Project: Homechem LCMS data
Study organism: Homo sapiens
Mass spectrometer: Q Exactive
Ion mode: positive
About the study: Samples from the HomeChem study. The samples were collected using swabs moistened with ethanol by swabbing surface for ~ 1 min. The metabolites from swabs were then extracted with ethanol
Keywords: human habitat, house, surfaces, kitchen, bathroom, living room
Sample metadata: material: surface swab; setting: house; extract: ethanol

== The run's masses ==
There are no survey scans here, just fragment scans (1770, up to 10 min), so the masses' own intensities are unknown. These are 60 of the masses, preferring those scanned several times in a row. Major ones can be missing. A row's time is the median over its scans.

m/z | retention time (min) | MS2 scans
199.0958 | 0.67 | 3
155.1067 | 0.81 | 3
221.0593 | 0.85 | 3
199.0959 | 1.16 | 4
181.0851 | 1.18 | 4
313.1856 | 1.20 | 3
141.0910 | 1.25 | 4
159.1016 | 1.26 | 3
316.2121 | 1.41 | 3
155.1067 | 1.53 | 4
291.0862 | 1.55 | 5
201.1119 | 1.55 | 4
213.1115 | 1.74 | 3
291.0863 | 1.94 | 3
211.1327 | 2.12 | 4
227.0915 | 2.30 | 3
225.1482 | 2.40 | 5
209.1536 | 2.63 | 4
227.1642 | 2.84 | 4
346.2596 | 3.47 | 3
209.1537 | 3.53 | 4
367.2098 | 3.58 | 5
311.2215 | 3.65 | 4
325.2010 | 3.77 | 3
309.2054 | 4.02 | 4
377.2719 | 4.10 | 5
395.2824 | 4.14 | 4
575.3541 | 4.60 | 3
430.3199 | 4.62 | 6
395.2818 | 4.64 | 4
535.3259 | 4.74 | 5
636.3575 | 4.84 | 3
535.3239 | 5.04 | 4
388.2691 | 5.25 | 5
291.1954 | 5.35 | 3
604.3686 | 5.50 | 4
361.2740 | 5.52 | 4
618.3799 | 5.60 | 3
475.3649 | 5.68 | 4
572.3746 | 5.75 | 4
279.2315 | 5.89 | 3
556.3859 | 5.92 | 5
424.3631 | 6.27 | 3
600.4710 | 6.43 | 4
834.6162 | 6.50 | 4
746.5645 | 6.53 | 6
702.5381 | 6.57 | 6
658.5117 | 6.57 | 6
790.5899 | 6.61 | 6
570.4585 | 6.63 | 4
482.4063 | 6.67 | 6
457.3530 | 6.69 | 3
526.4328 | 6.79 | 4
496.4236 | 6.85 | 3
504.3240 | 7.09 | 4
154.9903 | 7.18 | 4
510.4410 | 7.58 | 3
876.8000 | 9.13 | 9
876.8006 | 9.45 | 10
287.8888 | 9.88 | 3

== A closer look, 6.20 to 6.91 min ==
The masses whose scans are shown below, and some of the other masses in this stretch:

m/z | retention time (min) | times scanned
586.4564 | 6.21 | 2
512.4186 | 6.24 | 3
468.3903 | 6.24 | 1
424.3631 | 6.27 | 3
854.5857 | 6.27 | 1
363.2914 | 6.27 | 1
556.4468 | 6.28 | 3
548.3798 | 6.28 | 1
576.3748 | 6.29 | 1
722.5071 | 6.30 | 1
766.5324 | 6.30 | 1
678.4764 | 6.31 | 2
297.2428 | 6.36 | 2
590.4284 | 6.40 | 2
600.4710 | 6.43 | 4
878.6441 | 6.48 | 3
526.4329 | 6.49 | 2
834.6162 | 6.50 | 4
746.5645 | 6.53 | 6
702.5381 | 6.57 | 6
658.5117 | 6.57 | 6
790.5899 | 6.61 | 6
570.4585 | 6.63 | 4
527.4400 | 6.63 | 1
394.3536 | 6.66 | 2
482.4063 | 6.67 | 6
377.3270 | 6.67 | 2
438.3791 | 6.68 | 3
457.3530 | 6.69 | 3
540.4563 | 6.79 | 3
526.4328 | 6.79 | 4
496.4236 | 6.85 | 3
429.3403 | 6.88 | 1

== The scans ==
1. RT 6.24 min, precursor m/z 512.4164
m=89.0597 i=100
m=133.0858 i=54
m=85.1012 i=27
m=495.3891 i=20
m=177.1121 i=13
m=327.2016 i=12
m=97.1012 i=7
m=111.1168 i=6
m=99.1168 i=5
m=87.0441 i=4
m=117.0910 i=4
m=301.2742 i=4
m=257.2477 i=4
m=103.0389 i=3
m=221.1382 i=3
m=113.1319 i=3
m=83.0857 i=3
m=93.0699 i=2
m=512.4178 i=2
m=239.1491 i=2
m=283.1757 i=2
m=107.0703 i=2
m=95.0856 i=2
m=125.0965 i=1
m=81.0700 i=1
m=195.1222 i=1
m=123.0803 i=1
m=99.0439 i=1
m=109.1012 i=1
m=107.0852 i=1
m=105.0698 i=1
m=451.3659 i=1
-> [M+NH4]+ of C26H54O8; probably Dodecylheptaglycol, CCCCCCCCCCCCOCCOCCOCCOCCOCCOCCOCCO or a near isomer. Likely class: Organooxygen compounds.
Annotated peaks: m/z 85.1012 C6H13+ | m/z 87.0441 C4H7O2+ | m/z 89.0597 C4H9O2+ | m/z 97.1012 C7H13+ | m/z 99.1168 C7H15+ | m/z 111.1168 C8H15+ | m/z 117.0910 C6H13O2+ | m/z 133.0858 C6H13O3+ | m/z 177.1121 C8H17O4+ | m/z 327.2016 C14H31O8+ | m/z 495.3891 C26H55O8+ | m/z 512.4178 precursor

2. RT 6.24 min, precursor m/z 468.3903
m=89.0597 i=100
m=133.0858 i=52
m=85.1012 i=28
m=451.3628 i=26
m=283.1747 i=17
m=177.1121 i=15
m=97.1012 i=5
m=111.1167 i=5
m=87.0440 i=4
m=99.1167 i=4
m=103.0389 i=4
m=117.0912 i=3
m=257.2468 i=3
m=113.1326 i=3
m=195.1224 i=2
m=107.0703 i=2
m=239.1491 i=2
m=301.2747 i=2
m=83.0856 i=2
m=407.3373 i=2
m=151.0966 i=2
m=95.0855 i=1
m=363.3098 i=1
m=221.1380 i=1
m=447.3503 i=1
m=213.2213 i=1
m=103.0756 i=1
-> Likely formula C24H50O7 ([M+NH4]+, ion C24H54NO7+). Likely class: Organooxygen compounds.
Candidates for C24H50O7 [M+NH4]+, with the chance of each: Hexaethylene glycol monododecyl ether, CCCCCCCCCCCCOCCOCCOCCOCCOCCOCCO, p=0.38 | CCCCCCCCCCC(C)OCCOCCOCCOCCOCCOCCO (in silico), p=0.05 | not listed, p=0.57
Annotated peaks: m/z 85.1012 C6H13+ | m/z 97.1012 C7H13+ | m/z 111.1167 C8H15+ | m/z 283.1747 C12H27O7+ | m/z 451.3628 C24H51O7+

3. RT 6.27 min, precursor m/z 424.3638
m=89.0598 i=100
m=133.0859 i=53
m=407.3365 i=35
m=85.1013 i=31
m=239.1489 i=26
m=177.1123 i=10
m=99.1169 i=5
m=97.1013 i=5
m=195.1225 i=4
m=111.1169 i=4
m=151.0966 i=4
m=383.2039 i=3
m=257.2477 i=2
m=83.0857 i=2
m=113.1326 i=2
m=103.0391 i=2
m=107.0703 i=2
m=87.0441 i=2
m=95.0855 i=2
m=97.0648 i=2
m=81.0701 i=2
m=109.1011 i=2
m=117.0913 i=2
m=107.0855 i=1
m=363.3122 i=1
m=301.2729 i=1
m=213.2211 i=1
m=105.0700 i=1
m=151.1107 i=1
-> [M+NH4]+ of C22H46O6; probably Laureth-5, CCCCCCCCCCCCOCCOCCOCCOCCOCCO or a near isomer. Likely class: Organooxygen compounds.
Annotated peaks: m/z 85.1013 C6H13+ | m/z 97.1013 C7H13+ | m/z 99.1169 C7H15+ | m/z 111.1169 C8H15+ | m/z 151.0966 C6H15O4+ | m/z 195.1225 C8H19O5+ | m/z 239.1489 C10H23O6+ | m/z 407.3365 C22H47O6+

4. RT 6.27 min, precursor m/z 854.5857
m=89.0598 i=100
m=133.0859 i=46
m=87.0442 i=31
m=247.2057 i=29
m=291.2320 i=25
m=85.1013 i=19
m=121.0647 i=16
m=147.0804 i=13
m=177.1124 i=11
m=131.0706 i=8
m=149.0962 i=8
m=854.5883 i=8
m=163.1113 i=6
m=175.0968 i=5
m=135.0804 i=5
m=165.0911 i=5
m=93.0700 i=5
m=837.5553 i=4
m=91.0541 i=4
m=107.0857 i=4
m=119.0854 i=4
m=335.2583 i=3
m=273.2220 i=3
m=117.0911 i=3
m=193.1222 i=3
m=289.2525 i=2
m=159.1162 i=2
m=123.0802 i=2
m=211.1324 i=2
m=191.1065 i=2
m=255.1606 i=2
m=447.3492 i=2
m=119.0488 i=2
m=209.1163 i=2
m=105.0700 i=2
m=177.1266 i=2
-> Tentatively CCCCCCCCCc1ccc(OCCOCCOCCOCCOCCOCCOCCOCCOCCOCCOCCOCCOCCOCCO)cc1 or a related isomer (C43H80O15, [M+NH4]+).
Candidates for C43H80O15 [M+NH4]+, with the chance of each: CCCCCCCCCc1ccc(OCCOCCOCCOCCOCCOCCOCCOCCOCCOCCOCCOCCOCCOCCO)cc1, p=0.33 | CCC(C)CCC(CC)c1ccc(OCCOCCOCCOCCOCCOCCOCCOCCOCCOCCOCCOCCOCCOCCO)cc1, p=0.06 | CCCCCCC(C)(C)c1ccc(OCCOCCOCCOCCOCCOCCOCCOCCOCCOCCOCCOCCOCCOCCO)cc1, p=0.04 | not listed, p=0.57
Annotated peaks: m/z 85.1013 C6H13+ | m/z 87.0442 C4H7O2+ | m/z 89.0598 C4H9O2+ | m/z 91.0541 C7H7+ | m/z 93.0700 C7H9+ | m/z 121.0647 C8H9O+ | m/z 131.0706 C6H11O3+ | m/z 133.0859 C6H13O3+ | m/z 135.0804 C9H11O+ | m/z 147.0804 C10H11O+ | m/z 149.0962 C10H13O+ | m/z 163.1113 C11H15O+ | m/z 165.0911 C10H13O2+ | m/z 175.0968 C8H15O4+ | m/z 177.1124 C8H17O4+ | m/z 247.2057 C17H27O+ | m/z 291.2320 C19H31O2+ | m/z 837.5553 C43H81O15+ | m/z 854.5883 precursor

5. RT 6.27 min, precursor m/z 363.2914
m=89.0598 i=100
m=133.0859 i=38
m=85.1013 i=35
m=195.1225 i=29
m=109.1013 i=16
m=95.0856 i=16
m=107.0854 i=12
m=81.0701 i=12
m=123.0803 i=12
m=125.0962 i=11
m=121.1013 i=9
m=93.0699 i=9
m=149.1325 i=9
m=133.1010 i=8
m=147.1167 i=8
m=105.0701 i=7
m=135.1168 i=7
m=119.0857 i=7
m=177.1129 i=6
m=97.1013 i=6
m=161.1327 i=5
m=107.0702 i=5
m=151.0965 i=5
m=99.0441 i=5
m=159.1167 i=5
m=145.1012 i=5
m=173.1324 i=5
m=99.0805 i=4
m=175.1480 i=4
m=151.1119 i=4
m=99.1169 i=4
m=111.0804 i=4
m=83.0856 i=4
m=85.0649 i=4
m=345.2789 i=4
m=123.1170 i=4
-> Small ions: 161.1327 C12H17+, 149.1325 C11H17+, 147.1167 C11H15+, 135.1168 C10H15+, 133.1010 C10H13+, 133.0859 C6H13O3+, 125.0962 C8H13O+, 123.0803 C8H11O+, 121.1013 C9H13+, 119.0857 C9H11+, 109.1013 C8H13+, 107.0854 C8H11+, 107.0702 C4H11O3+, 105.0701 C8H9+, 97.1013 C7H13+, 95.0856 C7H11+, 93.0699 C7H9+, 89.0598 C4H9O2+, 85.1013 C6H13+, 81.0701 C6H9+. Commonly read as 133.0859 (polyethylene glycol unit), 89.0598 (polyethylene glycol unit), though other structures fit. Formula: undetermined. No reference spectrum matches.

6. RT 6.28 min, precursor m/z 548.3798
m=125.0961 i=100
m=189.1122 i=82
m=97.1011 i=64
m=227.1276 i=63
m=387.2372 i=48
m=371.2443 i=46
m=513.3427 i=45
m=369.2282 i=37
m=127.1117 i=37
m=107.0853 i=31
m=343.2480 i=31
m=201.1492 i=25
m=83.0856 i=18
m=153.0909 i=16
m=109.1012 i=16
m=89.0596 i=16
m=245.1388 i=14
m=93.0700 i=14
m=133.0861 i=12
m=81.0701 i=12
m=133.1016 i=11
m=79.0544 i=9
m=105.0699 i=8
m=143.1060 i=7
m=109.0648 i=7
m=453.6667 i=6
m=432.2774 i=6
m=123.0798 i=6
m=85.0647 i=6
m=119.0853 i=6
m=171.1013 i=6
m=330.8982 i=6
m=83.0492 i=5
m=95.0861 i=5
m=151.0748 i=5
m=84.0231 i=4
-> Best ion formula, uncertain: C28H54NO9+.
Annotated peaks: m/z 79.0544 C6H7+ | m/z 81.0701 C6H9+ | m/z 83.0492 C5H7O+ | m/z 83.0856 C6H11+ | m/z 85.0647 C5H9O+ | m/z 89.0596 C4H9O2+ | m/z 93.0700 C7H9+ | m/z 95.0861 C7H11+ | m/z 97.1011 C7H13+ | m/z 105.0699 C8H9+ | m/z 107.0853 C8H11+ | m/z 109.0648 C7H9O+ | m/z 109.1012 C8H13+ | m/z 119.0853 C9H11+ | m/z 123.0798 C8H11O+ | m/z 125.0961 C8H13O+ | m/z 127.1117 C8H15O+ | m/z 133.0861 C6H13O3+ | m/z 133.1016 C10H13+ | m/z 143.1060 C8H15O2+ | m/z 151.0748 C9H11O2+ | m/z 153.0909 C9H13O2+ | m/z 171.1013 C9H15O3+ | m/z 189.1122 C9H17O4+ | m/z 201.1492 C11H21O3+ | m/z 227.1276 C12H19O4+ | m/z 245.1388 C12H21O5+ | m/z 343.2480 C19H35O5+ | m/z 387.2372 C20H35O7+ | m/z 513.3427 C28H49O8+

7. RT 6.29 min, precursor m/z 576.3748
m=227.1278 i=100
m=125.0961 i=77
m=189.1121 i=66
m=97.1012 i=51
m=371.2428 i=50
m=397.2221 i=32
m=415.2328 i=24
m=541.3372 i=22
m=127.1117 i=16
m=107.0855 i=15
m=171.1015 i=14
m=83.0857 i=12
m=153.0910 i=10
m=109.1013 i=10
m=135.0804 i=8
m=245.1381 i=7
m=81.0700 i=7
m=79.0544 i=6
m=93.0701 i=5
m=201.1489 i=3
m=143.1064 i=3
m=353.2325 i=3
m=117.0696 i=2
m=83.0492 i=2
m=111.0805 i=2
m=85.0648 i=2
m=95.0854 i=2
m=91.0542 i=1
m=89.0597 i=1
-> Best ion formula, uncertain: C29H54NO10+.
Annotated peaks: m/z 79.0544 C6H7+ | m/z 81.0700 C6H9+ | m/z 83.0857 C6H11+ | m/z 93.0701 C7H9+ | m/z 97.1012 C7H13+ | m/z 107.0855 C8H11+ | m/z 109.1013 C8H13+ | m/z 125.0961 C8H13O+ | m/z 127.1117 C8H15O+ | m/z 135.0804 C9H11O+ | m/z 153.0910 C9H13O2+ | m/z 171.1015 C9H15O3+ | m/z 189.1121 C9H17O4+ | m/z 227.1278 C12H19O4+ | m/z 245.1381 C12H21O5+ | m/z 371.2428 C20H35O6+ | m/z 415.2328 C21H35O8+ | m/z 541.3372 C29H49O9+

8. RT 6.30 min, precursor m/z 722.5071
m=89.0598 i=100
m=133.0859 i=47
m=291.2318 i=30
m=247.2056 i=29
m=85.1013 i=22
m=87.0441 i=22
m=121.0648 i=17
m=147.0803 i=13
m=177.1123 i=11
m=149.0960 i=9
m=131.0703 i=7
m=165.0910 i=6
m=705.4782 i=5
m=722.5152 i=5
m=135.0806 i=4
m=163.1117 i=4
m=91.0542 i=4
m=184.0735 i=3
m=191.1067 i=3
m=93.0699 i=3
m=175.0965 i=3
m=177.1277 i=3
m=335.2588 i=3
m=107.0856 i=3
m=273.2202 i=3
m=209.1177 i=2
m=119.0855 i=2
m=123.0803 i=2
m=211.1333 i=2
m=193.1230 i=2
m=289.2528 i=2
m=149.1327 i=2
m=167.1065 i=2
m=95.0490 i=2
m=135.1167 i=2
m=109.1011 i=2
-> Tentatively CCCCCCCCCc1ccc(OCCOCCOCCOCCOCCOCCOCCOCCOCCOCCOCCO)cc1 or a related isomer (C37H68O12, [M+NH4]+). Likely class: Phenol ethers.
Candidates for C37H68O12 [M+NH4]+, with the chance of each: CCCCCCCCCc1ccc(OCCOCCOCCOCCOCCOCCOCCOCCOCCOCCOCCO)cc1, p=0.37 | CCCCCCC(C)(C)c1ccc(OCCOCCOCCOCCOCCOCCOCCOCCOCCOCCOCCO)cc1, p=0.11 | CCC(C)CCC(CC)c1ccc(OCCOCCOCCOCCOCCOCCOCCOCCOCCOCCOCCO)cc1, p=0.06 | not listed, p=0.46
Annotated peaks: m/z 85.1013 C6H13+ | m/z 87.0441 C4H7O2+ | m/z 89.0598 C4H9O2+ | m/z 121.0648 C8H9O+ | m/z 131.0703 C6H11O3+ | m/z 133.0859 C6H13O3+ | m/z 135.0806 C9H11O+ | m/z 147.0803 C10H11O+ | m/z 149.0960 C10H13O+ | m/z 165.0910 C10H13O2+ | m/z 177.1123 C8H17O4+ | m/z 247.2056 C17H27O+ | m/z 291.2318 C19H31O2+ | m/z 705.4782 C37H69O12+

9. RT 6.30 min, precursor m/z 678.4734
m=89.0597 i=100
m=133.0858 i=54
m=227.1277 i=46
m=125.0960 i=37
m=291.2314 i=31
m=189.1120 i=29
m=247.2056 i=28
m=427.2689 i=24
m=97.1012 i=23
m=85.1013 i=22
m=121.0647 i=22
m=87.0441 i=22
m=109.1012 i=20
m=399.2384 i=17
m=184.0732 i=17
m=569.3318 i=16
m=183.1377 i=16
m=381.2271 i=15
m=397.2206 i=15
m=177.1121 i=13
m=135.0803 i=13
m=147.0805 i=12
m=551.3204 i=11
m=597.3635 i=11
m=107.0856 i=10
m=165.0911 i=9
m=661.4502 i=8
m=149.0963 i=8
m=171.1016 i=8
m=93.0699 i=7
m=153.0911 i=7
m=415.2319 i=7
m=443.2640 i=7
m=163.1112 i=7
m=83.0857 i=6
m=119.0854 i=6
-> Small ions: 171.1016 C9H15O3+, 165.0911 C10H13O2+, 153.0911 C9H13O2+, 149.0963 C10H13O+, 135.0803 C9H11O+, 133.0858 C6H13O3+, 125.0960 C8H13O+, 121.0647 C8H9O+, 119.0854 C9H11+, 109.1012 C8H13+, 107.0856 C8H11+, 97.1012 C7H13+, 93.0699 C7H9+, 89.0597 C4H9O2+, 87.0441 C4H7O2+, 85.1013 C6H13+, 83.0857 C6H11+. Commonly read as 133.0858 (polyethylene glycol unit), 89.0597 (polyethylene glycol unit), though other structures fit. Formula: undetermined. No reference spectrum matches.

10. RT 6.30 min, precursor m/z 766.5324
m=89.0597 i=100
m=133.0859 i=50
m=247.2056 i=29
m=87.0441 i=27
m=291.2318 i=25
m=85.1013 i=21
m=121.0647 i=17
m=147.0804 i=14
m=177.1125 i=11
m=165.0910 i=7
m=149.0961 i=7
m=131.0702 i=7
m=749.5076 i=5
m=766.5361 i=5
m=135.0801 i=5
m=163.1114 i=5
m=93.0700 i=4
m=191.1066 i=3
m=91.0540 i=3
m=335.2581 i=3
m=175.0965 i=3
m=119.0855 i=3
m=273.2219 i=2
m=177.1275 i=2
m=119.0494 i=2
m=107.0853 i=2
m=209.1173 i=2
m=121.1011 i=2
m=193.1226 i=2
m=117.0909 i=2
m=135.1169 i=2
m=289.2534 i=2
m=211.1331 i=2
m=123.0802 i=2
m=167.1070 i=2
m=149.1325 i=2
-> Tentatively CCCCCCCCCc1ccc(OCCOCCOCCOCCOCCOCCOCCOCCOCCOCCOCCOCCO)cc1 or a related isomer (C39H72O13, [M+NH4]+).
Candidates for C39H72O13 [M+NH4]+, with the chance of each: CCCCCCCCCc1ccc(OCCOCCOCCOCCOCCOCCOCCOCCOCCOCCOCCOCCO)cc1, p=0.33 | CCCCCCC(C)(C)c1ccc(OCCOCCOCCOCCOCCOCCOCCOCCOCCOCCOCCOCCO)cc1, p=0.04 | not listed, p=0.63
Annotated peaks: m/z 85.1013 C6H13+ | m/z 87.0441 C4H7O2+ | m/z 89.0597 C4H9O2+ | m/z 121.0647 C8H9O+ | m/z 131.0702 C6H11O3+ | m/z 133.0859 C6H13O3+ | m/z 135.0801 C9H11O+ | m/z 147.0804 C10H11O+ | m/z 149.0961 C10H13O+ | m/z 163.1114 C11H15O+ | m/z 165.0910 C10H13O2+ | m/z 177.1125 C8H17O4+ | m/z 247.2056 C17H27O+ | m/z 291.2318 C19H31O2+ | m/z 766.5361 precursor

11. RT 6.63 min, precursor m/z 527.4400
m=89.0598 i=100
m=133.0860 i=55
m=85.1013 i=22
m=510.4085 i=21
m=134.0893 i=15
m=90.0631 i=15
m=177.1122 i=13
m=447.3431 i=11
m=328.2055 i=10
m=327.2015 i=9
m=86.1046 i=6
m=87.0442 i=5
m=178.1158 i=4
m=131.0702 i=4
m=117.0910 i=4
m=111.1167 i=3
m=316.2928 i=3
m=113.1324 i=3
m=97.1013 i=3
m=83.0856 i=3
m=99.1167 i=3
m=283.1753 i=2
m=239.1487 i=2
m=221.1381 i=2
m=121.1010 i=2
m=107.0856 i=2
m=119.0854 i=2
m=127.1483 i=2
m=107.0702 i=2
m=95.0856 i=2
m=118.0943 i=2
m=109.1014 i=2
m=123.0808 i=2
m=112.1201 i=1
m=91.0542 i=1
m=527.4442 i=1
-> Small ions: 133.0860 C6H13O3+, 89.0598 C4H9O2+, 85.1013 C6H13+. Commonly read as 133.0860 (polyethylene glycol unit), 89.0598 (polyethylene glycol unit), though other structures fit. Formula: undetermined. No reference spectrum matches.

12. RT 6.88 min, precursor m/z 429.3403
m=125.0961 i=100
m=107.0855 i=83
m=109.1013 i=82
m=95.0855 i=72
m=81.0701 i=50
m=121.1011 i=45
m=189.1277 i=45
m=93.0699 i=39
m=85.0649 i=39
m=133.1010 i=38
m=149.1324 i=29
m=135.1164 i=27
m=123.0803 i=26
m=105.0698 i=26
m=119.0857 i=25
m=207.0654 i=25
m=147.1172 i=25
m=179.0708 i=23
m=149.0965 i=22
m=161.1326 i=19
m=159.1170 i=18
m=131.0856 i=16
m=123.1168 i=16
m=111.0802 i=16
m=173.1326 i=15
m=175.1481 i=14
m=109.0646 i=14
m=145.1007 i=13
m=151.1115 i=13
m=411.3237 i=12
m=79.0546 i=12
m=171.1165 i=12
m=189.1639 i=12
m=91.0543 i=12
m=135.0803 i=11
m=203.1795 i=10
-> Small ions: 173.1326 C13H17+, 171.1165 C13H15+, 161.1326 C12H17+, 159.1170 C12H15+, 151.1115 C10H15O+, 149.1324 C11H17+, 149.0965 C10H13O+, 147.1172 C11H15+, 145.1007 C11H13+, 135.1164 C10H15+, 135.0803 C9H11O+, 133.1010 C10H13+, 131.0856 C10H11+, 125.0961 C8H13O+, 123.1168 C9H15+, 123.0803 C8H11O+, 121.1011 C9H13+, 119.0857 C9H11+, 111.0802 C7H11O+, 109.1013 C8H13+, 109.0646 C7H9O+, 107.0855 C8H11+, 105.0698 C8H9+, 95.0855 C7H11+, 93.0699 C7H9+, 91.0543 C7H7+, 85.0649 C5H9O+, 81.0701 C6H9+, 79.0546 C6H7+. Ranked ion formulas (unconfirmed): C25H49O3S+, score 0.26. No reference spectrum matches.

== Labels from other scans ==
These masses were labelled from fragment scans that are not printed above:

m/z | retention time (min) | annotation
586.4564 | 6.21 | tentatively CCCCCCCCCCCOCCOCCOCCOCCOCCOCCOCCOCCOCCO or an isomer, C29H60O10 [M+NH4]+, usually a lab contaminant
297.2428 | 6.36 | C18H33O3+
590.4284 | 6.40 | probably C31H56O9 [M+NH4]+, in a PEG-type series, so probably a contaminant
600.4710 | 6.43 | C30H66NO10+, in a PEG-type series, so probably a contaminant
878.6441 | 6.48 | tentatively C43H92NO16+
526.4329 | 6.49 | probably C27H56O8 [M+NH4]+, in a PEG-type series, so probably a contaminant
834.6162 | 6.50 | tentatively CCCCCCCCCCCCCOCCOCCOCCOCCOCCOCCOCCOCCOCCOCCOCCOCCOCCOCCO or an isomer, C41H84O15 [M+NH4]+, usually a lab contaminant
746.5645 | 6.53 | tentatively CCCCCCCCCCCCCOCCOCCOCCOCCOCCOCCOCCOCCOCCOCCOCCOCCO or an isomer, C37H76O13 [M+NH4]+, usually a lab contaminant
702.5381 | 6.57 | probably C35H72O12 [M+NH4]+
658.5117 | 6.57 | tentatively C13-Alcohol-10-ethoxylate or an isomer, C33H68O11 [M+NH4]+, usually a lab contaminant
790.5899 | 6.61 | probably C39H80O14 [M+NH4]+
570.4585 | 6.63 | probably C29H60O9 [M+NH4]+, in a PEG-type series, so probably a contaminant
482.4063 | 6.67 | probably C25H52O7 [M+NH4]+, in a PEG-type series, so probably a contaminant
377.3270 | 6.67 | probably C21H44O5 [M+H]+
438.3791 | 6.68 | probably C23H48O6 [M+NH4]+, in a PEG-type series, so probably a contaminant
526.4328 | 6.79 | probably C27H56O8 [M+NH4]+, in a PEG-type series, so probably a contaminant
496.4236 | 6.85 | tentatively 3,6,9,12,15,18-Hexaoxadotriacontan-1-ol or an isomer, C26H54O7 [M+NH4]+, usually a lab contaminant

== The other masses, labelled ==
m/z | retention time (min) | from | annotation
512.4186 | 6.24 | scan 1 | likely Dodecylheptaglycol or an isomer, C26H54O8 [M+NH4]+, usually a lab contaminant
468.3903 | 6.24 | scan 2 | probably C24H50O7 [M+NH4]+, in a PEG-type series, so probably a contaminant
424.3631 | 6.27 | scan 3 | likely Laureth-5 or an isomer, C22H46O6 [M+NH4]+, usually a lab contaminant
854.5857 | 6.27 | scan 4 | tentatively CCCCCCCCCc1ccc(OCCOCCOCCOCCOCCOCCOCCOCCOCCOCCOCCOCCOCCOCCO)cc1 or an isomer, C43H80O15 [M+NH4]+, usually a lab contaminant
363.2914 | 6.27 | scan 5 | not assigned
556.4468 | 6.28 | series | likely an ethoxylated polymer, in a series 44.026 Da apart in neutral mass
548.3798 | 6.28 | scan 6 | tentatively C28H54NO9+
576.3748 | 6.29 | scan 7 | tentatively C29H54NO10+
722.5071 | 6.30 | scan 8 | tentatively CCCCCCCCCc1ccc(OCCOCCOCCOCCOCCOCCOCCOCCOCCOCCOCCO)cc1 or an isomer, C37H68O12 [M+NH4]+, usually a lab contaminant
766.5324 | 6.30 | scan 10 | tentatively CCCCCCCCCc1ccc(OCCOCCOCCOCCOCCOCCOCCOCCOCCOCCOCCOCCO)cc1 or an isomer, C39H72O13 [M+NH4]+, usually a lab contaminant
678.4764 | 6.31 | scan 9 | not assigned
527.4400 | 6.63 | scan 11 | not assigned
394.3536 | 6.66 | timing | probably [M+NH4]+ of the molecule that gives 377.3270 (C21H44O5)
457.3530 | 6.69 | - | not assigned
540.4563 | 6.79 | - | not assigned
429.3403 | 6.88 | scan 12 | not assigned

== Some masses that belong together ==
- At 6.67 min, 2 masses probably come from one molecule, C21H44O5: 377.3270 [M+H]+ and 394.3536 [M+NH4]+.